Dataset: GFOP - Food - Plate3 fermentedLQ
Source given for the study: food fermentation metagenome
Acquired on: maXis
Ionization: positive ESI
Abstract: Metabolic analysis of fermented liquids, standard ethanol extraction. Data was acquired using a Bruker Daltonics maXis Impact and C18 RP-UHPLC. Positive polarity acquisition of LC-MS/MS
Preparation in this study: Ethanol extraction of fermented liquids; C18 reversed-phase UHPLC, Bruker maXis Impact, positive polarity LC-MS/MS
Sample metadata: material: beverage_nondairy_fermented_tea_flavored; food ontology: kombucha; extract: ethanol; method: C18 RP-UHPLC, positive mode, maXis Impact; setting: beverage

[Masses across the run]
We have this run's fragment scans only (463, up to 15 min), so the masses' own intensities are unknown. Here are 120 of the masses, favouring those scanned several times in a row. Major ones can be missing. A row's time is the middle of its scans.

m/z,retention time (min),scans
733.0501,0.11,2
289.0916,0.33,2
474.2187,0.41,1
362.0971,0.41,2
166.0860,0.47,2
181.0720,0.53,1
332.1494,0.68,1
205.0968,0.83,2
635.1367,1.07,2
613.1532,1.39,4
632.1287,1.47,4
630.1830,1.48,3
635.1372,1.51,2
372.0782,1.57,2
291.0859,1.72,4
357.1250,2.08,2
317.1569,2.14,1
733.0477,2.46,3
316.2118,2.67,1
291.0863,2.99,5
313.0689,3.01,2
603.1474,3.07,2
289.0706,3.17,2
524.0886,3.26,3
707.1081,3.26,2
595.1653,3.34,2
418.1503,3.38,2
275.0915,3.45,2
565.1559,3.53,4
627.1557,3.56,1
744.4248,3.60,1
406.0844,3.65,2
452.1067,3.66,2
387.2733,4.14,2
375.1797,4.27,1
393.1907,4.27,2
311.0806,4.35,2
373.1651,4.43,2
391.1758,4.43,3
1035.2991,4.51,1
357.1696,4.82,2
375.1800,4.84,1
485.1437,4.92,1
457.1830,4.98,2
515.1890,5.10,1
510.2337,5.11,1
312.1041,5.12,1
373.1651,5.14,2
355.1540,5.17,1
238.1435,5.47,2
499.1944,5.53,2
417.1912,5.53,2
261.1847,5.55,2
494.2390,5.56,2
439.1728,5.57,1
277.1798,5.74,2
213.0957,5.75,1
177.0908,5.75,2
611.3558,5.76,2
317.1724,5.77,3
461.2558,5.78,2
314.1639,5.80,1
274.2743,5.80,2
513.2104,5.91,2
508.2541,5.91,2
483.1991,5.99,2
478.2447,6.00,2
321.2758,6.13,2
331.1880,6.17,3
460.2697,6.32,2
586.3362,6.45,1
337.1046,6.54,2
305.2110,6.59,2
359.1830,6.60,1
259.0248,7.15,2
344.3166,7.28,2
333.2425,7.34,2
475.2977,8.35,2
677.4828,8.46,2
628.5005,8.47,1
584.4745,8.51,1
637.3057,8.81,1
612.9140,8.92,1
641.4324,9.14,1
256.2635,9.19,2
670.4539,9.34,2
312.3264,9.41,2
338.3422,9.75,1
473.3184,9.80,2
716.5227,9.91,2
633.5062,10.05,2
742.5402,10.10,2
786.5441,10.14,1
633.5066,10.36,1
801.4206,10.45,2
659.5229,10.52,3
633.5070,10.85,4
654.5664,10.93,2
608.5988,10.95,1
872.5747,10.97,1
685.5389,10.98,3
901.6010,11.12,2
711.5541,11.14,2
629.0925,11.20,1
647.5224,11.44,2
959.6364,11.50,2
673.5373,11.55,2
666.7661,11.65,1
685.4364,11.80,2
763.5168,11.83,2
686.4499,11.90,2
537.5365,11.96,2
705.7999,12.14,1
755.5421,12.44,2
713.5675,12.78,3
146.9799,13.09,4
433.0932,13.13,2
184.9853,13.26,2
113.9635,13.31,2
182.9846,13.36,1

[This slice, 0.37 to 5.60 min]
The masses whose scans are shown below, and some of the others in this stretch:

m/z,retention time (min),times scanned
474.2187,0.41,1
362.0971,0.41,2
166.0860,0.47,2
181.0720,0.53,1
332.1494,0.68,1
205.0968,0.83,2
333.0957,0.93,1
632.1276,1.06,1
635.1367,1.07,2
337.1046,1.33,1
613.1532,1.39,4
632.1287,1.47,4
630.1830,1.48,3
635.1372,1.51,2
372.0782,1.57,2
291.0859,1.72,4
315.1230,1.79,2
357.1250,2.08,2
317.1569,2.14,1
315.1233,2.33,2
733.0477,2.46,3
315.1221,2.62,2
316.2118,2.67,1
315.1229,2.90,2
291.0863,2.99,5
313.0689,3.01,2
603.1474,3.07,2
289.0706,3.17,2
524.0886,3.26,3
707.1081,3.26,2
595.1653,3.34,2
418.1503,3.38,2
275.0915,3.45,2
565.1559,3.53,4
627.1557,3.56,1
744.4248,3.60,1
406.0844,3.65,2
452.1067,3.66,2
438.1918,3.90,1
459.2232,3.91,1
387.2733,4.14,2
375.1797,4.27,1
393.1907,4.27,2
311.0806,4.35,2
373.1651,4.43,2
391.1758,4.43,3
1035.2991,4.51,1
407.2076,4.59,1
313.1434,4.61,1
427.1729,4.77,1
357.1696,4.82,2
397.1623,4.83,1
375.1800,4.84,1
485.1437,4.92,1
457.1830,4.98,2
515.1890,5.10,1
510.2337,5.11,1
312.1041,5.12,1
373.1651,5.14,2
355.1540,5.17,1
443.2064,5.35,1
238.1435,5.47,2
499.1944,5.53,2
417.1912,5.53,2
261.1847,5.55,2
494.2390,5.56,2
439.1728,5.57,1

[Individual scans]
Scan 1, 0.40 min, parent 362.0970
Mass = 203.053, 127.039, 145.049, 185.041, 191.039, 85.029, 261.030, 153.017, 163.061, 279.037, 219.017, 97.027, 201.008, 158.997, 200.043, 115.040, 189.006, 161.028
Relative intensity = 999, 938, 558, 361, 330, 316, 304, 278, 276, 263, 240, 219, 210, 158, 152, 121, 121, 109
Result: Mass differences fit C6H10O5 to 200.043. Low-mass fragments fit 127.039 C6H7O3+, 85.029 C4H5O2+.

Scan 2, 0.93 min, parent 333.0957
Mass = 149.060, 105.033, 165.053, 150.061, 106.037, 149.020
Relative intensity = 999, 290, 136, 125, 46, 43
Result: C17H17O7+; most likely C17H16O7 as [M+H]+. No structure assigned.
Annotated peaks:
- m/z 105.033 C7H5O+
- m/z 149.060 C9H9O2+ loss of C8H8O5

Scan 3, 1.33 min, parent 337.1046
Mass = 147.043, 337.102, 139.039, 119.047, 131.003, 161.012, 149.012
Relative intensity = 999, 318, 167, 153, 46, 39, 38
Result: Likely Diethylene glycol dibenzoate, O=C(OCCOCCOC(=O)c1ccccc1)c1ccccc1 (C18H18O5, [M+Na]+). Another ion of the same compound would help confirm this.
Annotated peaks:
- m/z 119.047 C6H8NaO+
- m/z 139.039 C7H7O3+ loss of C11H11NaO2
- m/z 147.043 C9H7O2+ loss of C9H11NaO3
- m/z 337.102 precursor

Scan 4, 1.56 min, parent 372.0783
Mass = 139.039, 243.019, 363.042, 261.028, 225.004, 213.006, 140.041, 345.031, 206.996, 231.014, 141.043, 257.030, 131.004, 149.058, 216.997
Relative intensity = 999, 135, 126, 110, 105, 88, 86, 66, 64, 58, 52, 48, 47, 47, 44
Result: Low-mass fragments fit 139.039 C7H7O3+.

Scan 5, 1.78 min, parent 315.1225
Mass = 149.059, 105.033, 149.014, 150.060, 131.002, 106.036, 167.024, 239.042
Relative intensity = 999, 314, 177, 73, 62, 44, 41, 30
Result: Tentatively Diethylene glycol dibenzoate, O=C(OCCOCCOC(=O)c1ccccc1)c1ccccc1 (C18H18O5, [M+H]+).
Structure candidates for C18H18O5 [M+H]+, most likely first:
- Diethylene glycol dibenzoate, O=C(OCCOCCOC(=O)c1ccccc1)c1ccccc1 (0.69)
- other (0.31)
Annotated peaks:
- m/z 105.033 C7H5O+
- m/z 149.059 C9H9O2+ loss of C9H10O3

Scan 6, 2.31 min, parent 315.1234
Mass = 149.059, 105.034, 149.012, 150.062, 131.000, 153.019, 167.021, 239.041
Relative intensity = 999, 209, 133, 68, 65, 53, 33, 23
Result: Tentatively Diethylene glycol dibenzoate, O=C(OCCOCCOC(=O)c1ccccc1)c1ccccc1 (C18H18O5, [M+H]+).
Structure candidates for C18H18O5 [M+H]+, most likely first:
- Diethylene glycol dibenzoate, O=C(OCCOCCOC(=O)c1ccccc1)c1ccccc1 (0.69)
- other (0.31)
Annotated peaks:
- m/z 105.034 C7H5O+
- m/z 149.059 C9H9O2+ loss of C9H10O3

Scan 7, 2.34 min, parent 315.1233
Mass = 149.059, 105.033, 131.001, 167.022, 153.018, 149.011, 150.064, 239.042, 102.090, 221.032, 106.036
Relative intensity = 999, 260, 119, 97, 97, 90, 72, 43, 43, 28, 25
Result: Tentatively Diethylene glycol dibenzoate, O=C(OCCOCCOC(=O)c1ccccc1)c1ccccc1 (C18H18O5, [M+H]+).
Structure candidates for C18H18O5 [M+H]+, most likely first:
- Diethylene glycol dibenzoate, O=C(OCCOCCOC(=O)c1ccccc1)c1ccccc1 (0.69)
- other (0.31)
Annotated peaks:
- m/z 105.033 C7H5O+
- m/z 149.059 C9H9O2+ loss of C9H10O3
- m/z 153.018 C7H5O4+ loss of C11H14O

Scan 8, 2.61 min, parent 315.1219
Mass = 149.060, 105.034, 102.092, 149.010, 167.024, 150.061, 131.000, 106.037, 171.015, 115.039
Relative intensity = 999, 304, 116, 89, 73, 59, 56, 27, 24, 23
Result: Tentatively Diethylene glycol dibenzoate, O=C(OCCOCCOC(=O)c1ccccc1)c1ccccc1 (C18H18O5, [M+H]+).
Structure candidates for C18H18O5 [M+H]+, most likely first:
- Diethylene glycol dibenzoate, O=C(OCCOCCOC(=O)c1ccccc1)c1ccccc1 (0.69)
- other (0.31)
Annotated peaks:
- m/z 105.034 C7H5O+
- m/z 149.060 C9H9O2+ loss of C9H10O3

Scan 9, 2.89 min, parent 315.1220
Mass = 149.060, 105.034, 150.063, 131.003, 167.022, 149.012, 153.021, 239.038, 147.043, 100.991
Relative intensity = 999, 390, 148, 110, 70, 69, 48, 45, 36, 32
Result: Tentatively Diethylene glycol dibenzoate, O=C(OCCOCCOC(=O)c1ccccc1)c1ccccc1 (C18H18O5, [M+H]+). This scan alone may not settle the call.
Structure candidates for C18H18O5 [M+H]+, most likely first:
- Diethylene glycol dibenzoate, O=C(OCCOCCOC(=O)c1ccccc1)c1ccccc1 (0.60)
- other (0.40)
Annotated peaks:
- m/z 149.060 C9H9O2+ loss of C9H10O3

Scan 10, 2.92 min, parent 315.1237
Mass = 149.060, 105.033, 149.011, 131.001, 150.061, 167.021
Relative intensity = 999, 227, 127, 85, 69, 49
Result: Tentatively Diethylene glycol dibenzoate, O=C(OCCOCCOC(=O)c1ccccc1)c1ccccc1 (C18H18O5, [M+H]+).
Structure candidates for C18H18O5 [M+H]+, most likely first:
- Diethylene glycol dibenzoate, O=C(OCCOCCOC(=O)c1ccccc1)c1ccccc1 (0.69)
- other (0.31)
Annotated peaks:
- m/z 105.033 C7H5O+
- m/z 149.060 C9H9O2+ loss of C9H10O3

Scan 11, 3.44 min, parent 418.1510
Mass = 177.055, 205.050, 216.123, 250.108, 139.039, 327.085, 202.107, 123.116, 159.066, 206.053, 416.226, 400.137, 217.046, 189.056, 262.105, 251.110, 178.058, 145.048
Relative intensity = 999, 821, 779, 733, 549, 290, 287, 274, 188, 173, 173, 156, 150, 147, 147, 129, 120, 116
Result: Likely CCN1C(=O)CCC1c1c(O)cc(O)c2c1OC(c1cc(O)c(O)c(O)c1)C(O)C2 or a close isomer (C21H23NO8, [M+H]+).
Structure candidates for C21H23NO8 [M+H]+, most likely first:
- CCN1C(=O)CCC1c1c(O)cc(O)c2c1OC(c1cc(O)c(O)c(O)c1)C(O)C2 (0.30)
- other (0.70)
Annotated peaks:
- m/z 123.116 C9H15+
- m/z 139.039 C7H7O3+
- m/z 177.055 C10H9O3+
- m/z 202.107 C9H16NO4+
- m/z 205.050 C11H9O4+
- m/z 216.123 C10H18NO4+
- m/z 250.108 C13H16NO4+ loss of C8H8O4
- m/z 327.085 C18H15O6+ loss of C3H9NO2
- m/z 400.137 C21H22NO7+ loss of H2O

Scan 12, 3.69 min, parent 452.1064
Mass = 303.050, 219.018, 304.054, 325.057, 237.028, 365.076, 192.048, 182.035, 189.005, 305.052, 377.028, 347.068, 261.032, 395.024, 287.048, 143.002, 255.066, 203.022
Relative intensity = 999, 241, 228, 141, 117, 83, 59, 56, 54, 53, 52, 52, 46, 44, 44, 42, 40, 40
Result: Unassigned.

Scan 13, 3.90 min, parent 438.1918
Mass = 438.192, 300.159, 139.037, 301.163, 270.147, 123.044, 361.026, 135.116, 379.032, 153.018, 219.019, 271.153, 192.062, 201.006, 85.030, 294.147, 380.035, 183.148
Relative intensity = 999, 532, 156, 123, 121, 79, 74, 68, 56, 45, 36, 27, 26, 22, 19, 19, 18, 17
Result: Low-mass fragments fit 135.116 C10H15+, 123.044 C7H7O2+.

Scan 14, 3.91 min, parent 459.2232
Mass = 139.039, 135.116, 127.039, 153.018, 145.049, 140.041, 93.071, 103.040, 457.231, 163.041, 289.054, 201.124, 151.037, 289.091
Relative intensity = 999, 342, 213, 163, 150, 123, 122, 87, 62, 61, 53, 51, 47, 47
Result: Mass differences fit C12H20O10 to 135.116. Low-mass fragments fit 139.039 C7H7O3+, 135.116 C10H15+, 127.039 C6H7O3+.

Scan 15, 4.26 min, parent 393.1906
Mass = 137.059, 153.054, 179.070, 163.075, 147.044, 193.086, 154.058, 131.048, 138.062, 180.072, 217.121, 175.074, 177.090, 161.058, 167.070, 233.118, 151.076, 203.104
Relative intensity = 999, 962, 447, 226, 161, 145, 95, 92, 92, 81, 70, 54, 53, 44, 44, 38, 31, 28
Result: Tentatively COc1cc(CCC(O)CC(O)CCc2cc(O)c(O)c(OC)c2)ccc1O (C21H28O7, [M+H]+). Likely class: Diarylheptanoids.
Structure candidates for C21H28O7 [M+H]+, most likely first:
- COc1cc(CCC(O)CC(O)CCc2cc(O)c(O)c(OC)c2)ccc1O (0.56)
- COc1ccc(CCC(O)CC(O)CCc2cc(O)c(O)c(OC)c2)cc1O (0.06)
- other (0.38)
Annotated peaks:
- m/z 131.048 C9H7O+
- m/z 137.059 C8H9O2+
- m/z 147.044 C9H7O2+
- m/z 153.054 C8H9O3+
- m/z 163.075 C10H11O2+
- m/z 167.070 C9H11O3+
- m/z 175.074 C11H11O2+
- m/z 177.090 C11H13O2+
- m/z 179.070 C10H11O3+
- m/z 193.086 C11H13O3+
- m/z 217.121 C14H17O2+ loss of C7H12O5

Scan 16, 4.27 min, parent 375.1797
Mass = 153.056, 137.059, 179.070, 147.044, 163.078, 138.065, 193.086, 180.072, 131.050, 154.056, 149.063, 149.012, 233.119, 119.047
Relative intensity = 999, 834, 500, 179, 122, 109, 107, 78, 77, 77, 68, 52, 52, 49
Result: Comes out with scan 15, and the two masses fit one molecule, C21H28O7, as [M+H]+ there and [M+H-H2O]+ here. So this ion is probably C21H27O6+.
Annotated peaks:
- m/z 131.050 C9H7O+
- m/z 137.059 C8H9O2+
- m/z 147.044 C9H7O2+
- m/z 179.070 C10H11O3+ loss of C11H16O3
- m/z 193.086 C11H13O3+ loss of C10H14O3

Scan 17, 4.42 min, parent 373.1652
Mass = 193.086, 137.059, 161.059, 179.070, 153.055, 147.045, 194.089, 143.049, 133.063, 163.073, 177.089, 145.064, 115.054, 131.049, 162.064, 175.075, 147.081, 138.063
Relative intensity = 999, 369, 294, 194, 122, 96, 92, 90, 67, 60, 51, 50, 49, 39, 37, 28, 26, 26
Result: Tentatively COc1cc(CCC(=O)CC(O)CCc2cc(O)c(O)c(OC)c2)ccc1O (C21H26O7, [M+H-H2O]+). Likely class: Diarylheptanoids.
Structure candidates for C21H26O7 [M+H-H2O]+, most likely first:
- COc1cc(CCC(=O)CC(O)CCc2cc(O)c(O)c(OC)c2)ccc1O (0.52)
- other (0.48)
Annotated peaks:
- m/z 115.054 C9H7+
- m/z 137.059 C8H9O2+
- m/z 143.049 C10H7O+
- m/z 145.064 C10H9O+
- m/z 153.055 C8H9O3+
- m/z 161.059 C10H9O2+
- m/z 179.070 C10H11O3+ loss of C11H14O3
- m/z 193.086 C11H13O3+ loss of C10H12O3

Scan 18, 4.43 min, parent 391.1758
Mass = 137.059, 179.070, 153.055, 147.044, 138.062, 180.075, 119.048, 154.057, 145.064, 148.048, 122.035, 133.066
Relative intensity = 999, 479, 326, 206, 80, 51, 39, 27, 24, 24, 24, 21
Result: Tentatively COc1cc(CCC(=O)CC(O)CCc2cc(O)c(O)c(OC)c2)ccc1O (C21H26O7, [M+H]+). Likely class: Diarylheptanoids.
Structure candidates for C21H26O7 [M+H]+, most likely first:
- COc1cc(CCC(=O)CC(O)CCc2cc(O)c(O)c(OC)c2)ccc1O (0.62)
- COc1cc(CCC(=O)CC(O)CCc2ccc(O)c(OCO)c2)ccc1O (0.04)
- other (0.34)
Annotated peaks:
- m/z 137.059 C8H9O2+
- m/z 147.044 C9H7O2+
- m/z 153.055 C8H9O3+
- m/z 179.070 C10H11O3+

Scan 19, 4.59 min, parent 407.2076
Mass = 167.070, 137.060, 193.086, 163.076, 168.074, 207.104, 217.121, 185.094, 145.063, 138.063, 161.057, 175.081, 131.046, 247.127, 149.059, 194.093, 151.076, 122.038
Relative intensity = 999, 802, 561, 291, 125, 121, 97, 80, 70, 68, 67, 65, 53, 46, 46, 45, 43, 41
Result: Low-mass fragments fit 167.070 C9H11O3+, 137.060 C8H9O2+.

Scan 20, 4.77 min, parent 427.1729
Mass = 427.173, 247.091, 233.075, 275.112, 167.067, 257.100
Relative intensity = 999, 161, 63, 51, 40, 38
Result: Not annotated.

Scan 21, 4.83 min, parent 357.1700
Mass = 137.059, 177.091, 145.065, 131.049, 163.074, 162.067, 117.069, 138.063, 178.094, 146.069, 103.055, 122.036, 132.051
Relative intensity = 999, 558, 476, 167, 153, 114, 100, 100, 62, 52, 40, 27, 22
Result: Likely Hexahydrocurcumin, COc1cc(CCC(=O)CC(O)CCc2ccc(O)c(OC)c2)ccc1O (C21H26O6, [M+H-H2O]+). Likely class: Diarylheptanoids.
Structure candidates, most likely first:
- Hexahydrocurcumin, COc1cc(CCC(=O)CC(O)CCc2ccc(O)c(OC)c2)ccc1O as [M+H-H2O]+ (0.72)
- Gingerenone A, COc1cc(CCC=CC(=O)CCc2ccc(O)c(OC)c2)ccc1O as [M+H]+ (0.04)
- other (0.24)
Annotated peaks:
- m/z 117.069 C9H9+
- m/z 131.049 C9H7O+
- m/z 137.059 C8H9O2+ from *Cc1ccc(O)c(OC)c1
- m/z 145.065 C10H9O+
- m/z 162.067 C10H10O2+•
- m/z 163.074 C10H11O2+ loss of C11H14O3
- m/z 177.091 C11H13O2+ loss of C10H12O3

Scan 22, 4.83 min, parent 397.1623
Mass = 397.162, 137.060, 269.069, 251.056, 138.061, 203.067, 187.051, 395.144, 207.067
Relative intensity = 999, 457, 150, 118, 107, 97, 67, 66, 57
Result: Likely Hexahydrocurcumin, COc1cc(CCC(=O)CC(O)CCc2ccc(O)c(OC)c2)ccc1O (C21H26O6, [M+Na]+). Likely class: Diarylheptanoids.
Structure candidates for C21H26O6 [M+Na]+, most likely first:
- Hexahydrocurcumin, COc1cc(CCC(=O)CC(O)CCc2ccc(O)c(OC)c2)ccc1O (0.90)
- other (0.10)
Annotated peaks:
- m/z 137.060 C8H9O2+ from *Cc1ccc(O)c(OC)c1
- m/z 203.067 C10H12NaO3+ loss of C11H14O3
- m/z 397.162 precursor

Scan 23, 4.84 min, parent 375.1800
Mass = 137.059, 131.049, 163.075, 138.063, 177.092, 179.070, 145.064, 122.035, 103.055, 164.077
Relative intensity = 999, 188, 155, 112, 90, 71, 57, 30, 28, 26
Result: Appears at about the same time as scan 21, and the two masses fit one molecule, C21H26O6, as [M+H-H2O]+ there and [M+H]+ here. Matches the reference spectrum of Hexahydrocurcumin. Formula C21H26O6, ion [M+H]+, structure COc1cc(CCC(=O)CC(O)CCc2ccc(O)c(OC)c2)ccc1O. Class: Phenylpropanoids and polyketides / Diarylheptanoids.
Annotated peaks:
- m/z 131.049 C9H7O+
- m/z 137.059 C8H9O2+ from *Cc1ccc(O)c(OC)c1
- m/z 145.064 C10H9O+
- m/z 163.075 C10H11O2+
- m/z 179.070 C10H11O3+ loss of C11H16O3

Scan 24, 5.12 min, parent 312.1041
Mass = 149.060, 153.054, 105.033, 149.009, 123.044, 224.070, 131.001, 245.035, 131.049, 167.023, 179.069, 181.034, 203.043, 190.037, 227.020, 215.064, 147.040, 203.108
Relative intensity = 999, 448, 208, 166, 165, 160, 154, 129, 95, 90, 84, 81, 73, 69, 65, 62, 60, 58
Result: Low-mass fragments fit 153.054 C8H9O3+, 123.044 C7H7O2+.

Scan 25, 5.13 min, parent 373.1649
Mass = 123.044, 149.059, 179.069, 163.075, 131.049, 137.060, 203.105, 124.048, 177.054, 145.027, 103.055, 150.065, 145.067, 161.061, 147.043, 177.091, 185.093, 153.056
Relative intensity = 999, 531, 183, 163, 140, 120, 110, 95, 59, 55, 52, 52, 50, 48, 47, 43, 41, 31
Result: C21H25O6+; most likely C21H24O6 as [M+H]+. No structure assigned.
Annotated peaks:
- m/z 103.055 C8H7+
- m/z 123.044 C7H7O2+
- m/z 131.049 C9H7O+
- m/z 137.060 C8H9O2+
- m/z 145.027 C9H5O2+
- m/z 147.043 C9H7O2+
- m/z 149.059 C9H9O2+
- m/z 163.075 C10H11O2+
- m/z 177.054 C10H9O3+ loss of C11H16O3
- m/z 177.091 C11H13O2+ loss of C10H12O4
- m/z 179.069 C10H11O3+ loss of C11H14O3
- m/z 203.105 C13H15O2+ loss of C8H10O4

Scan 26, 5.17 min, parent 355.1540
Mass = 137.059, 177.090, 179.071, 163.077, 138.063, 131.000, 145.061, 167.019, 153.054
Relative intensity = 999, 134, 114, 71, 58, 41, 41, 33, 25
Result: Tentatively Tetrahydrocurcumin, COc1cc(CCC(=O)CC(=O)CCc2ccc(O)c(OC)c2)ccc1O (C21H24O6, [M+H-H2O]+).
Structure candidates for C21H24O6 [M+H-H2O]+, most likely first:
- Tetrahydrocurcumin, COc1cc(CCC(=O)CC(=O)CCc2ccc(O)c(OC)c2)ccc1O (0.63)
- 1,7-bis(3-hydroxy-4-methoxyphenyl)heptane-3,5-dione, COc1ccc(CCC(=O)CC(=O)CCc2ccc(OC)c(O)c2)cc1O (0.11)
- COc1ccc(CCC(=O)CC(=O)CCc2ccc(O)c(OC)c2)cc1O (0.11)
- COc1cc(CCC(=O)CC(=O)CCc2ccc(O)c(CO)c2)ccc1O (0.04)
- other (0.11)
Annotated peaks:
- m/z 137.059 C8H9O2+
- m/z 177.090 C11H13O2+ loss of C10H10O3

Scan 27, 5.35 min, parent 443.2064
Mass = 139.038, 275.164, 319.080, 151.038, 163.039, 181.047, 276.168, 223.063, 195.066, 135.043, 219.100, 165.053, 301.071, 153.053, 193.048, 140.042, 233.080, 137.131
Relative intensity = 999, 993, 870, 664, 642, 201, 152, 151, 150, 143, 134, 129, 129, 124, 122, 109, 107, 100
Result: C25H31O7+; most likely C25H30O7 as [M+H]+. No structure assigned.
Annotated peaks:
- m/z 139.038 C7H7O3+
- m/z 151.038 C8H7O3+
- m/z 163.039 C9H7O3+
- m/z 165.053 C9H9O3+
- m/z 233.080 C13H13O4+
- m/z 275.164 C17H23O3+ loss of C8H8O4
- m/z 301.071 C16H13O6+ loss of C9H18O
- m/z 319.080 C16H15O7+ loss of C9H16

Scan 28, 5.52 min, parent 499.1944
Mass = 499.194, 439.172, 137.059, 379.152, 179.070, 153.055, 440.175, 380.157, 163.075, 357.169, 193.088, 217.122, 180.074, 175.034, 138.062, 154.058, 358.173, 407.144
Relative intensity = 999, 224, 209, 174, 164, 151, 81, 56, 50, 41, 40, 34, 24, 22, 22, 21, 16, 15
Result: Tentatively COc1cc(CCC(CC(CCc2cc(O)c(O)c(OC)c2)OC(C)=O)OC(C)=O)ccc1O (C25H32O9, [M+Na]+). Likely class: Diarylheptanoids.
Structure candidates for C25H32O9 [M+Na]+, most likely first:
- COc1cc(CCC(CC(CCc2cc(O)c(O)c(OC)c2)OC(C)=O)OC(C)=O)ccc1O (0.56)
- other (0.44)
Annotated peaks:
- m/z 137.059 C8H9O2+
- m/z 153.055 C8H9O3+
- m/z 163.075 C10H11O2+
- m/z 179.070 C10H11O3+
- m/z 217.122 C14H17O2+
- m/z 357.169 C21H25O5+ loss of C4H7NaO4
- m/z 407.144 C22H24NaO6+ loss of C3H8O3
- m/z 439.172 C23H28NaO7+ loss of C2H4O2
- m/z 499.194 precursor

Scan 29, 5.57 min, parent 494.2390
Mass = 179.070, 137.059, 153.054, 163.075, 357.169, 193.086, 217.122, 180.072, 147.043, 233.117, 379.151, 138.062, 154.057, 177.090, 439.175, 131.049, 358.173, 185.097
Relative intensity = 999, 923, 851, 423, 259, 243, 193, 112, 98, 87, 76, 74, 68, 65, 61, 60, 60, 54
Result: Appears at about the same time as scan 28, and the two masses fit one molecule, C25H32O9, as [M+Na]+ there and [M+NH4]+ here. [M+NH4]+ of C25H32O9; a weak lead is COc1cc(CCC(CC(CCc2cc(O)c(O)c(OC)c2)OC(C)=O)OC(C)=O)ccc1O or something close to it. Likely class: Diarylheptanoids.
Structure candidates for C25H32O9 [M+NH4]+, most likely first:
- COc1cc(CCC(CC(CCc2cc(O)c(O)c(OC)c2)OC(C)=O)OC(C)=O)ccc1O (0.39)
- other (0.61)
Annotated peaks:
- m/z 131.049 C9H7O+
- m/z 137.059 C8H9O2+
- m/z 147.043 C9H7O2+
- m/z 153.054 C8H9O3+
- m/z 163.075 C10H11O2+
- m/z 177.090 C11H13O2+
- m/z 179.070 C10H11O3+
- m/z 185.097 C13H13O+
- m/z 193.086 C11H13O3+
- m/z 217.122 C14H17O2+
- m/z 233.117 C14H17O3+
- m/z 357.169 C21H25O5+ loss of C4H11NO4

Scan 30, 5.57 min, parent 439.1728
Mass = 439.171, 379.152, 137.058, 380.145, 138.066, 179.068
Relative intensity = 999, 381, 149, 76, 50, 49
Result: Ion formula probably C23H28NaO7+.
Structure candidates for C23H28O7 [M+Na]+, most likely first:
- COC(=O)C1CC(OC(C)=O)C=C2C1(C)CCC1C(=O)OC(c3ccoc3)CC21C (0.12)
- other (0.88)
Annotated peaks:
- m/z 179.068 C8H12NaO3+
- m/z 379.152 C21H24NaO5+ loss of C2H4O2
- m/z 439.171 precursor

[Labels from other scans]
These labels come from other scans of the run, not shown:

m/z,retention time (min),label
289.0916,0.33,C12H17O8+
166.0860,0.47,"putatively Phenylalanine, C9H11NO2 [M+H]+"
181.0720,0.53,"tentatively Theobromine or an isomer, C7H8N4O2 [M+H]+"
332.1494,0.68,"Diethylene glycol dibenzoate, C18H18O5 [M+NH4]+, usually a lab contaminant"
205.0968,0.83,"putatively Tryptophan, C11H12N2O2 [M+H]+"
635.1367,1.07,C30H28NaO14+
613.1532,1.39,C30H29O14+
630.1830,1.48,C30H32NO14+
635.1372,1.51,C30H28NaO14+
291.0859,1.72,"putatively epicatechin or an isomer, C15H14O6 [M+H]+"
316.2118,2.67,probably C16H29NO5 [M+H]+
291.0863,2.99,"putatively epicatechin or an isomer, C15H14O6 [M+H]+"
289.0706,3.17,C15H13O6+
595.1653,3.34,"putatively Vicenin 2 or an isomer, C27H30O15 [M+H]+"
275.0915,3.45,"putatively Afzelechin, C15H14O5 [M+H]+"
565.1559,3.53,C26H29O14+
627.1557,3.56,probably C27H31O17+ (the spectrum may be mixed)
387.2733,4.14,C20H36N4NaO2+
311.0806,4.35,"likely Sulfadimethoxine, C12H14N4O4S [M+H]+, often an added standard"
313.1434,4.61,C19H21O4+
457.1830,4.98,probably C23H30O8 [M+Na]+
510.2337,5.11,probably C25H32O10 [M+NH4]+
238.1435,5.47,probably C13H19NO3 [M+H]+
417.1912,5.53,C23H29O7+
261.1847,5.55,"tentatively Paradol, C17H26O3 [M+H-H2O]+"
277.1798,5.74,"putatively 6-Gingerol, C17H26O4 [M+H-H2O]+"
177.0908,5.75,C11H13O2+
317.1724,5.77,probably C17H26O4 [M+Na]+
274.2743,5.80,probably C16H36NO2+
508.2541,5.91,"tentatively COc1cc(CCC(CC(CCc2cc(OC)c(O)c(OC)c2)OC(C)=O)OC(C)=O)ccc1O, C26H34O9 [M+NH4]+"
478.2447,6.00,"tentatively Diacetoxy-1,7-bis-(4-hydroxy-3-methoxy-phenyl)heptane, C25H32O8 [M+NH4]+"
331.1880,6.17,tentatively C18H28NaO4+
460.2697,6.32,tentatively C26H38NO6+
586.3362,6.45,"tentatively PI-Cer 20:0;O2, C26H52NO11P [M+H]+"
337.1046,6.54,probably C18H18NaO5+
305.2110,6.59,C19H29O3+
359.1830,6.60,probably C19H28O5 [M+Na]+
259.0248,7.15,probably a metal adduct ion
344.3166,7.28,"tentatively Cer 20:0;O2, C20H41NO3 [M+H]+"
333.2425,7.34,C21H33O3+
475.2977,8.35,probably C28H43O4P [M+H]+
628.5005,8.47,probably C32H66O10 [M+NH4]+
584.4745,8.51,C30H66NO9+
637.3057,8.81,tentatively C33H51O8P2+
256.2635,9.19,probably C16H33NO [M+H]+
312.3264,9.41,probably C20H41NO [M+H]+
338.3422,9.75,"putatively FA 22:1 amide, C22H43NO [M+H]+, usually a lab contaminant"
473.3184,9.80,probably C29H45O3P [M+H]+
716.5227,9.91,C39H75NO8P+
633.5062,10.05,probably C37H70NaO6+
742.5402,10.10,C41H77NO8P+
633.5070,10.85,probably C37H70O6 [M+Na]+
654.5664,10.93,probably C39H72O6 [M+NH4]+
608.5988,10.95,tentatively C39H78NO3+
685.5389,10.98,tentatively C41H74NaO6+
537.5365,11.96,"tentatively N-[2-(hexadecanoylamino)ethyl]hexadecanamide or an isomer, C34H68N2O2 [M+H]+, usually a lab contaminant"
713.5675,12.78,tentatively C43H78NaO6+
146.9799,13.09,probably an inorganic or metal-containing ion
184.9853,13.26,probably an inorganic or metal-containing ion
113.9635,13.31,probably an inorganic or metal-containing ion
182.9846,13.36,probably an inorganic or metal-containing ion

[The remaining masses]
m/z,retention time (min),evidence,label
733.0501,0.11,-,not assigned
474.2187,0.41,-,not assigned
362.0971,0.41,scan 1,not assigned
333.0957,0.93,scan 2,probably C17H16O7 [M+H]+
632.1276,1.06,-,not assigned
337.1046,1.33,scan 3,"likely Diethylene glycol dibenzoate, C18H18O5 [M+Na]+, usually a lab contaminant"
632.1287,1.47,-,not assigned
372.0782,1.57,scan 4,not assigned
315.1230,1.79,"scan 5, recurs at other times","tentatively Diethylene glycol dibenzoate, C18H18O5 [M+H]+, usually a lab contaminant (perhaps background, or a peak's tail)"
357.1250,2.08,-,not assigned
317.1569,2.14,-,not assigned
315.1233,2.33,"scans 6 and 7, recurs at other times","tentatively Diethylene glycol dibenzoate, C18H18O5 [M+H]+, usually a lab contaminant (perhaps background, or a peak's tail)"
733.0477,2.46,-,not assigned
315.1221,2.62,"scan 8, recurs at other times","tentatively Diethylene glycol dibenzoate, C18H18O5 [M+H]+, usually a lab contaminant (perhaps background, or a peak's tail)"
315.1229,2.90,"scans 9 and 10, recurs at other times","tentatively Diethylene glycol dibenzoate, C18H18O5 [M+H]+, usually a lab contaminant (perhaps background, or a peak's tail)"
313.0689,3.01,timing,probably [M+Na]+ of the molecule that gives 291.0863 (putatively epicatechin or an isomer)
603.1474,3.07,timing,probably [2M+Na]+ of the molecule that gives 291.0863 (putatively epicatechin or an isomer)
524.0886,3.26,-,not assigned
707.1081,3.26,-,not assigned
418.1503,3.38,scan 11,"likely CCN1C(=O)CCC1c1c(O)cc(O)c2c1OC(c1cc(O)c(O)c(O)c1)C(O)C2 or an isomer, C21H23NO8 [M+H]+"
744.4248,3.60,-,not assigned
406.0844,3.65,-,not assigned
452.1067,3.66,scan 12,not assigned
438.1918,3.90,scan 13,not assigned
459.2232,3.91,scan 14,not assigned
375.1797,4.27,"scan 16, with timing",probably [M+H-H2O]+ of the molecule that gives 393.1907 (tentatively COc1cc(CCC(O)CC(O)CCc2cc(O)c(O)c(OC)c2)ccc1O)
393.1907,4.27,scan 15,"tentatively COc1cc(CCC(O)CC(O)CCc2cc(O)c(O)c(OC)c2)ccc1O, C21H28O7 [M+H]+"
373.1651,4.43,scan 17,"tentatively COc1cc(CCC(=O)CC(O)CCc2cc(O)c(O)c(OC)c2)ccc1O, C21H26O7 [M+H-H2O]+"
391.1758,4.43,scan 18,"tentatively COc1cc(CCC(=O)CC(O)CCc2cc(O)c(O)c(OC)c2)ccc1O, C21H26O7 [M+H]+"
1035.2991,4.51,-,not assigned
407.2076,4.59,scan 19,not assigned
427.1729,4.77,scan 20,not assigned
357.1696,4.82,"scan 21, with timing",probably [M+H-H2O]+ of the molecule that gives 375.1800 (putatively Hexahydrocurcumin)
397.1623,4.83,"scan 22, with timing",probably [M+Na]+ of the molecule that gives 375.1800 (putatively Hexahydrocurcumin)
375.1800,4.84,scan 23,"putatively Hexahydrocurcumin, C21H26O6 [M+H]+"
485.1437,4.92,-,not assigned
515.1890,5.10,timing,probably [M+Na]+ of the molecule that gives 510.2337 (C25H32O10)
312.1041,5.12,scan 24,not assigned
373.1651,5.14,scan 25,probably C21H24O6 [M+H]+
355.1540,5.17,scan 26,"tentatively Tetrahydrocurcumin, C21H24O6 [M+H-H2O]+"
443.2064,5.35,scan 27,probably C25H30O7 [M+H]+
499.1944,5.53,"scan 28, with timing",probably [M+Na]+ of the molecule that gives 494.2390 (C25H32O9)
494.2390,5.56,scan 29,"tentatively COc1cc(CCC(CC(CCc2cc(O)c(O)c(OC)c2)OC(C)=O)OC(C)=O)ccc1O or an isomer, C25H32O9 [M+NH4]+"
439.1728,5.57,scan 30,tentatively C23H28NaO7+
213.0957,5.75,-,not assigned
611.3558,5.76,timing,probably [2M+Na]+ of the molecule that gives 277.1798 (putatively 6-Gingerol)
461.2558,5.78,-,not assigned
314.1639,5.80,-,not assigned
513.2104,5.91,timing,probably [M+Na]+ of the molecule that gives 508.2541 (C26H34O9)
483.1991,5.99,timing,probably [M+Na]+ of the molecule that gives 478.2447 (C25H32O8)
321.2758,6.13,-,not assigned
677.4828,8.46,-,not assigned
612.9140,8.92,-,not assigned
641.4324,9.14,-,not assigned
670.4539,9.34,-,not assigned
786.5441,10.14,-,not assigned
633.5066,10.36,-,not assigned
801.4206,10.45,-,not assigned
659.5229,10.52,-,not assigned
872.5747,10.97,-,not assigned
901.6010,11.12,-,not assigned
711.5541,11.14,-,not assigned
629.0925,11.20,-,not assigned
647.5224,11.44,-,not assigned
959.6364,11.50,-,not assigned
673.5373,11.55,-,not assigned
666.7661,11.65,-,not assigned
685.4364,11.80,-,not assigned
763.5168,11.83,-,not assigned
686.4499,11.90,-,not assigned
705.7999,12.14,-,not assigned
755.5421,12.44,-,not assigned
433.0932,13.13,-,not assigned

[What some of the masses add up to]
- At 2.99 min, 3 masses probably come from one molecule, putatively epicatechin or an isomer (C15H14O6): 291.0863 [M+H]+, 313.0689 [M+Na]+ and 603.1474 [2M+Na]+.
- At 4.27 min, 2 masses probably come from one molecule, tentatively COc1cc(CCC(O)CC(O)CCc2cc(O)c(O)c(OC)c2)ccc1O (C21H28O7): 393.1907 [M+H]+ and 375.1797 [M+H-H2O]+.
- At 4.84 min, 3 masses probably come from one molecule, putatively Hexahydrocurcumin (C21H26O6): 375.1800 [M+H]+, 397.1623 [M+Na]+ and 357.1696 [M+H-H2O]+.
- At 5.11 min, 2 masses probably come from one molecule, C25H32O10: 510.2337 [M+NH4]+ and 515.1890 [M+Na]+.
- At 5.56 min, 2 masses probably come from one molecule, tentatively COc1cc(CCC(CC(CCc2cc(O)c(O)c(OC)c2)OC(C)=O)OC(C)=O)ccc1O or an isomer (C25H32O9): 494.2390 [M+NH4]+ and 499.1944 [M+Na]+.
- At 5.74 min, 2 masses probably come from one molecule, putatively 6-Gingerol (C17H26O4): 277.1798 [M+H-H2O]+ and 611.3558 [2M+Na]+.
- At 5.91 min, 2 masses probably come from one molecule, tentatively COc1cc(CCC(CC(CCc2cc(OC)c(O)c(OC)c2)OC(C)=O)OC(C)=O)ccc1O (C26H34O9): 508.2541 [M+NH4]+ and 513.2104 [M+Na]+.
- At 6.00 min, 2 masses probably come from one molecule, tentatively Diacetoxy-1,7-bis-(4-hydroxy-3-methoxy-phenyl)heptane (C25H32O8): 478.2447 [M+NH4]+ and 483.1991 [M+Na]+.